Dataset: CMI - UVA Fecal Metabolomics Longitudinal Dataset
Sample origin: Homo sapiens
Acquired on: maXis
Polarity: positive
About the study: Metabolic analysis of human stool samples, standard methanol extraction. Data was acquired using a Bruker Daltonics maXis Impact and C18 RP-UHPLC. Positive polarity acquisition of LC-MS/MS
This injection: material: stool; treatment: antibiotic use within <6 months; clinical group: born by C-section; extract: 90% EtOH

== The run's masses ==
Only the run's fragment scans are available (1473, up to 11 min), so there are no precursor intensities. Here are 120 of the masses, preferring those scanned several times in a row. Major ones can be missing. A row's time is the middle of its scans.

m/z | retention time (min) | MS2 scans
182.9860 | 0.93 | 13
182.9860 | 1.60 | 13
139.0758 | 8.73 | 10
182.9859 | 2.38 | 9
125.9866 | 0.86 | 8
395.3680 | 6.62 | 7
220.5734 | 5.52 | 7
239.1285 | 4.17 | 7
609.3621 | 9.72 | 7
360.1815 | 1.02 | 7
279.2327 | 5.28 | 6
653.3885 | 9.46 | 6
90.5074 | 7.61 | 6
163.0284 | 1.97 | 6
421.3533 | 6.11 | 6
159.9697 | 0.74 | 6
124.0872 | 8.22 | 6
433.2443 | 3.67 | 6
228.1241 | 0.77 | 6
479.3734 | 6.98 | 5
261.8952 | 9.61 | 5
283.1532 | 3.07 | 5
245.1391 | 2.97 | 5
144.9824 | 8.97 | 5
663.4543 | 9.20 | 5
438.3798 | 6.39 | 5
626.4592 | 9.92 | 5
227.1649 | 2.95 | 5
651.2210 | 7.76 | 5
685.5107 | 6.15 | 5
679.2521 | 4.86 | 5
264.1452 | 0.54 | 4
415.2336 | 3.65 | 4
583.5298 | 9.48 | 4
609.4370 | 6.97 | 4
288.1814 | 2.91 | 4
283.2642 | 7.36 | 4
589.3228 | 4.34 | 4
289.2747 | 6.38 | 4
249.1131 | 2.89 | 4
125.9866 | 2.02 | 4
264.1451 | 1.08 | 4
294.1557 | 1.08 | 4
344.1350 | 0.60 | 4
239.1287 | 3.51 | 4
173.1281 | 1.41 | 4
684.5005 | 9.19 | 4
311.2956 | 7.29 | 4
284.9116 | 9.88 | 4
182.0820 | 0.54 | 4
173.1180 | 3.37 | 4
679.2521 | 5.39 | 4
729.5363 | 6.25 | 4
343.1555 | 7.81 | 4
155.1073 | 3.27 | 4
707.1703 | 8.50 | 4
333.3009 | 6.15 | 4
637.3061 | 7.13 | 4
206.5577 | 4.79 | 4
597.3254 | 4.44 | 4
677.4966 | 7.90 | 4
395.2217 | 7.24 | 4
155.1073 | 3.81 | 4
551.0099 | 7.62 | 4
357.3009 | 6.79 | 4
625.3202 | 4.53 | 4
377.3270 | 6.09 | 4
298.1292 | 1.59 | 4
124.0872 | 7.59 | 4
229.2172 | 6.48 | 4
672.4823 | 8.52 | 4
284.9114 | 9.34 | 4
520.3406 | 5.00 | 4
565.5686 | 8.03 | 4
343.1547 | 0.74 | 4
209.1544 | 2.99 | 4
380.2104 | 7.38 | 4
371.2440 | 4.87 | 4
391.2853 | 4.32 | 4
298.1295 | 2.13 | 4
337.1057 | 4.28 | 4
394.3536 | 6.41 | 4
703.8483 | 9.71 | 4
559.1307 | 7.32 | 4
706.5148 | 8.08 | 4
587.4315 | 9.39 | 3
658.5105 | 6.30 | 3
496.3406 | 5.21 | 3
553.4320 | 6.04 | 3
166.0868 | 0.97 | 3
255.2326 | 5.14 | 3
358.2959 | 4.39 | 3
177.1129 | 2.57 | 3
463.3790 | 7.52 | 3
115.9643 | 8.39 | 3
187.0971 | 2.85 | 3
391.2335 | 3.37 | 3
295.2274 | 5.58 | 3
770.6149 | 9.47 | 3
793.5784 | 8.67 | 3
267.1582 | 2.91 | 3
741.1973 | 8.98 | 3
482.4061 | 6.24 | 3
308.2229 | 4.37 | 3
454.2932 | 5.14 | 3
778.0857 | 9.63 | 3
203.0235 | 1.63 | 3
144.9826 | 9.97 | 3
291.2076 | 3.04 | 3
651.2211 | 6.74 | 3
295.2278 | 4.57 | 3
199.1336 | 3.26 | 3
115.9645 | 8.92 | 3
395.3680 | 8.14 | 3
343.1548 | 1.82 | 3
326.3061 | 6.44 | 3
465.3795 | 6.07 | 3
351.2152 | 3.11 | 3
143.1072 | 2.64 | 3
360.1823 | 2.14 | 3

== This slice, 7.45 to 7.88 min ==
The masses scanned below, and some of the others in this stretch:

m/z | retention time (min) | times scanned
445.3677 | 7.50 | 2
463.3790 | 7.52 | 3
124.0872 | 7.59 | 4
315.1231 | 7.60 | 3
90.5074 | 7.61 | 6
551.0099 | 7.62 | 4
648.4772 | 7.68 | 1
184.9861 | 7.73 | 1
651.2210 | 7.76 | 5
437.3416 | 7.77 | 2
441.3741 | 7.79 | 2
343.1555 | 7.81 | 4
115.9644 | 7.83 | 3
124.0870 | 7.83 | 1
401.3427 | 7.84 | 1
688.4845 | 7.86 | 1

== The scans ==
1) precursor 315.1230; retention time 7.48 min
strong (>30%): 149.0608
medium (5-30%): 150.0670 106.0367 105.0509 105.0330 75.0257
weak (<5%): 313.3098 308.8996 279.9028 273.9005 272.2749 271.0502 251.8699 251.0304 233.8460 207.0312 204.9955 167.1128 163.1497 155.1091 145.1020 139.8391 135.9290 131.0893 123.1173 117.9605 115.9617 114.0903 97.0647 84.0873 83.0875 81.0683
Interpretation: Tentatively Diethylene glycol dibenzoate, O=C(OCCOCCOC(=O)c1ccccc1)c1ccccc1 or a related isomer (C18H18O5, [M+H]+). This scan alone may not settle the call.
Assigned peaks: m/z 149.0608 C9H9O2+ | m/z 105.0330 C7H5O+ | m/z 97.0647 C6H9O+
Structure candidates for C18H18O5 [M+H]+, most likely first: Diethylene glycol dibenzoate, O=C(OCCOCCOC(=O)c1ccccc1)c1ccccc1, p=0.39 | other, p=0.61

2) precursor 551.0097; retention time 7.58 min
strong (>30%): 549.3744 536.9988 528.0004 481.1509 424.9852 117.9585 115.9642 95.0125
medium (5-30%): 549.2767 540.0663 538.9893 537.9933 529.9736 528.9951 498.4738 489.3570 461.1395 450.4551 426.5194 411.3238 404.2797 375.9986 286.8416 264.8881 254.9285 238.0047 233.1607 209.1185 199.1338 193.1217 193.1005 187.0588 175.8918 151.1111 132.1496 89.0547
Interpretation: Small ions: 132.1496 C6H18N3+, 95.0125 C5H3O2+. Formula: undetermined. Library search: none.

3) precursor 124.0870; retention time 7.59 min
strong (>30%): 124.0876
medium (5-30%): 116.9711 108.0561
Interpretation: Best ion formula, uncertain: C6H10N3+. This scan alone may not settle the call.

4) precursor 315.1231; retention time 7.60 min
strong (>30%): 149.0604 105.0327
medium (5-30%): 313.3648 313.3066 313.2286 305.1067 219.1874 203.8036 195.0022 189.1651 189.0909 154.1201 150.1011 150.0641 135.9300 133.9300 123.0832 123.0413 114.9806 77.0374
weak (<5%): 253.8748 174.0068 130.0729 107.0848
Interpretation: Tentatively Diethylene glycol dibenzoate, O=C(OCCOCCOC(=O)c1ccccc1)c1ccccc1 (C18H18O5, [M+H]+).

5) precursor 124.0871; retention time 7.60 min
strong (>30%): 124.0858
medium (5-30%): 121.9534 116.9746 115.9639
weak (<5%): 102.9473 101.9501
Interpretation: Likely formula C6H9N3 ([M+H]+, ion C6H10N3+).

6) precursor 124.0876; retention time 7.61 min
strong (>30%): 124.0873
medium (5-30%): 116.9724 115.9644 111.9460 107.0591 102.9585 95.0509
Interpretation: Likely formula C6H9N3 ([M+H]+, ion C6H10N3+).

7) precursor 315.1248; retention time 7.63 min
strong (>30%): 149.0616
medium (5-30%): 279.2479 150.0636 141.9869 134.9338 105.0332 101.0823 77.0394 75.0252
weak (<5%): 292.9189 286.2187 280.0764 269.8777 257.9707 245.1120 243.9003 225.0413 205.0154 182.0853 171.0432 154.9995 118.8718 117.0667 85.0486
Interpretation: Composition C18H19O5+; not identified further. This scan alone may not settle the call. Some main peaks are unassigned, so the spectrum may be mixed.

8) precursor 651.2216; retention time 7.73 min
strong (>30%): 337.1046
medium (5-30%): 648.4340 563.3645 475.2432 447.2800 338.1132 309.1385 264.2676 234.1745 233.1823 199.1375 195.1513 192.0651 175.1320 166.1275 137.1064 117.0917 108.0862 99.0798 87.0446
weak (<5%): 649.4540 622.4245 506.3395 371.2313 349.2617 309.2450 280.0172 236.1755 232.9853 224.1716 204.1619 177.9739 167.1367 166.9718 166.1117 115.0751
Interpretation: Best ion formula, uncertain: C36H36NaO10+.
Assigned peaks: m/z 338.1132 C18H19NaO5+• | m/z 337.1046 C18H18NaO5+ | m/z 117.0917 C6H13O2+ | m/z 115.0751 C6H11O2+ | m/z 99.0798 C6H11O+ | m/z 87.0446 C4H7O2+

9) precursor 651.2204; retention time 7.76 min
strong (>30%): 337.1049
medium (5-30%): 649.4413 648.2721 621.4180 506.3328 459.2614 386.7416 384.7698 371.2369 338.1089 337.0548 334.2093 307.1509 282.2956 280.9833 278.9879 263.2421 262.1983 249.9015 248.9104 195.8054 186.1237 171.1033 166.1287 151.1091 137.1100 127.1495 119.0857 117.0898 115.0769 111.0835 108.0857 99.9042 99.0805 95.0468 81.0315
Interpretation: Best ion formula, uncertain: C36H36NaO10+. This scan alone may not settle the call.
Assigned peaks: m/z 337.1049 C18H18NaO5+ | m/z 307.1509 C15H24NaO5+ | m/z 151.1091 C8H16NaO+ | m/z 119.0857 C9H11+ | m/z 99.0805 C6H11O+ | m/z 95.0468 C4H8NaO+ | m/z 81.0315 C3H6NaO+

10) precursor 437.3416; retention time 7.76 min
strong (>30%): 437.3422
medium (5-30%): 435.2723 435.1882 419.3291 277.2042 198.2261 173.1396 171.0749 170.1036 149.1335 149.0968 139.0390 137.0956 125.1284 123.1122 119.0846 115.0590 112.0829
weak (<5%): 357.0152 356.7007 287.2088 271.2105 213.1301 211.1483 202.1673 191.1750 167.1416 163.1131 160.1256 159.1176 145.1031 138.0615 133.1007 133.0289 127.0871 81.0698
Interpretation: Best ion formula, uncertain: C30H45O2+.

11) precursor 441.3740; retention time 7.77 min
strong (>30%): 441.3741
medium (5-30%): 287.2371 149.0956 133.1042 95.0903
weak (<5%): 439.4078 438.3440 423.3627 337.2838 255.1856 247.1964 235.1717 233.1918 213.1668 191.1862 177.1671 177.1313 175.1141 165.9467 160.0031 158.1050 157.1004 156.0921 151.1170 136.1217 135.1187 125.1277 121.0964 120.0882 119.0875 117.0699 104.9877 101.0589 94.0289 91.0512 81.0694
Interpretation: Likely formula C30H48O2 ([M+H]+, ion C30H49O2+).

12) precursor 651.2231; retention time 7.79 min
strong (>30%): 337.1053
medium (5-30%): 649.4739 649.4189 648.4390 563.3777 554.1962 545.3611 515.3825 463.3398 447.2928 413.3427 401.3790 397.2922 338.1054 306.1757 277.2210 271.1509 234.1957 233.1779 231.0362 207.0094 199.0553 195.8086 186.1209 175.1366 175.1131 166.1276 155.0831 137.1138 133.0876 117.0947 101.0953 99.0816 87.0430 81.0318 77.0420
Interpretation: Best ion formula, uncertain: C36H36NaO10+. This scan alone may not settle the call.
Assigned peaks: m/z 337.1053 C18H18NaO5+ | m/z 271.1509 C12H24NaO5+ | m/z 175.1131 C12H15O+ | m/z 101.0953 C6H13O+ | m/z 99.0816 C6H11O+ | m/z 81.0318 C3H6NaO+

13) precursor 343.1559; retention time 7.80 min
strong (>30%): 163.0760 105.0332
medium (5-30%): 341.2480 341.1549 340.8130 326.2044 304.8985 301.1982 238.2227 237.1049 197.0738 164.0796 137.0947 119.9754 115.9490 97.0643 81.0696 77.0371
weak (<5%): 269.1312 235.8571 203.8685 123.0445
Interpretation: [M+H]+ of C20H22O5, probably Di(propylene glycol) dibenzoate, CC(COCC(C)OC(=O)c1ccccc1)OC(=O)c1ccccc1. This scan alone may not settle the call.
Assigned peaks: m/z 163.0760 C10H11O2+ (*CC(C)OC(=O)c1ccccc1) | m/z 105.0332 C7H5O+ benzoyl | m/z 97.0643 C6H9O+ | m/z 81.0696 C6H9+
Structure candidates for C20H22O5 [M+H]+, most likely first: Di(propylene glycol) dibenzoate, CC(COCC(C)OC(=O)c1ccccc1)OC(=O)c1ccccc1, p=0.72 | 2-(2-benzoyloxypropoxy)propyl benzoate, CC(COC(=O)c1ccccc1)OCC(C)OC(=O)c1ccccc1, p=0.06 | 3-(3-benzoyloxypropoxy)propyl benzoate, O=C(OCCCOCCCOC(=O)c1ccccc1)c1ccccc1, p=0.05 | other, p=0.17

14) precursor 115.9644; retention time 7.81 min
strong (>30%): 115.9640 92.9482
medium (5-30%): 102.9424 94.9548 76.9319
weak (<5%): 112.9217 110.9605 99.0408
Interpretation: Reads as inorganic or metal-containing ion.

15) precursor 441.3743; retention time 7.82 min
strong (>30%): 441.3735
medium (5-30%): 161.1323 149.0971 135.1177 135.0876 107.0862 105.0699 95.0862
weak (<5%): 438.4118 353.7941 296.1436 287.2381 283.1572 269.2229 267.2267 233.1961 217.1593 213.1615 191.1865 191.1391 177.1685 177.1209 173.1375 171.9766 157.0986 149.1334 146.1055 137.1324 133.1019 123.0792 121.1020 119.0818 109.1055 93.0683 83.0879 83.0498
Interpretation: Likely formula C30H48O2 ([M+H]+, ion C30H49O2+).

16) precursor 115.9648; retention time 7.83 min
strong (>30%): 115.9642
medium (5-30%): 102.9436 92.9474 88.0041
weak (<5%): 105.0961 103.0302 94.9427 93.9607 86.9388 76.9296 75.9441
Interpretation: Reads as inorganic or metal-containing ion.

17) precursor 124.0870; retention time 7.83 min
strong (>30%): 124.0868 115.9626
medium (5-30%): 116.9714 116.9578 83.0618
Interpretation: Composition C6H10N3+; not identified further. This scan alone may not settle the call.

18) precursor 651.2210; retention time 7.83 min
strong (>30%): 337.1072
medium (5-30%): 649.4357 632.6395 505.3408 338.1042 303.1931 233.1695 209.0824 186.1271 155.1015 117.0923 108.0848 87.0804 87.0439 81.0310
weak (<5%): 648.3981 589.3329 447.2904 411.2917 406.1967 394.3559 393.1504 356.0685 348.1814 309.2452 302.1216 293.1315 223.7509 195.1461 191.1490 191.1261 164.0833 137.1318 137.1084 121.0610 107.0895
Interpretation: Best ion formula, uncertain: C36H36NaO10+.
Assigned peaks: m/z 393.1504 C27H21O3+ | m/z 337.1072 C20H17O5+ | m/z 117.0923 C6H13O2+ | m/z 87.0804 C5H11O+ | m/z 87.0439 C4H7O2+ | m/z 81.0310 C3H6NaO+

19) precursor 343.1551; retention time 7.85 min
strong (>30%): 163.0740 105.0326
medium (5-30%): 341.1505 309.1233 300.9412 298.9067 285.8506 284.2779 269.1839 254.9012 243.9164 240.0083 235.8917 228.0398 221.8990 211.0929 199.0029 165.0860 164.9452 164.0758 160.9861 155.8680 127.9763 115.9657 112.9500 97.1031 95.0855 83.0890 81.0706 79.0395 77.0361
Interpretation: Composition C20H23O5+; not identified further. Some main peaks are unassigned, so the spectrum may be mixed.

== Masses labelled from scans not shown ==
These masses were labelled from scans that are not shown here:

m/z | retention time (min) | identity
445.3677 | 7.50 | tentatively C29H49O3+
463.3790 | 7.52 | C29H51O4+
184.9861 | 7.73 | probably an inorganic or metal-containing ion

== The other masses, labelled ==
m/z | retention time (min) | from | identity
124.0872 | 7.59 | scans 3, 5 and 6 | probably C6H9N3 [M+H]+
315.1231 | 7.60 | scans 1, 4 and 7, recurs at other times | tentatively Diethylene glycol dibenzoate or an isomer, C18H18O5 [M+H]+, usually a lab contaminant (perhaps background, or a peak's tail)
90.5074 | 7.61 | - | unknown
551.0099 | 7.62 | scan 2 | unknown
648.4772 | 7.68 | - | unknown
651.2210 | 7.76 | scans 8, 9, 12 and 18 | tentatively C36H36NaO10+
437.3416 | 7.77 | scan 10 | tentatively C30H45O2+
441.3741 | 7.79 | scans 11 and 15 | probably C30H48O2 [M+H]+
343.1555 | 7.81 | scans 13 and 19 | likely Di(propylene glycol) dibenzoate, C20H22O5 [M+H]+, usually a lab contaminant
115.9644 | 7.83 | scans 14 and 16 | probably an inorganic or metal-containing ion
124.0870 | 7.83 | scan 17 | probably C6H10N3+
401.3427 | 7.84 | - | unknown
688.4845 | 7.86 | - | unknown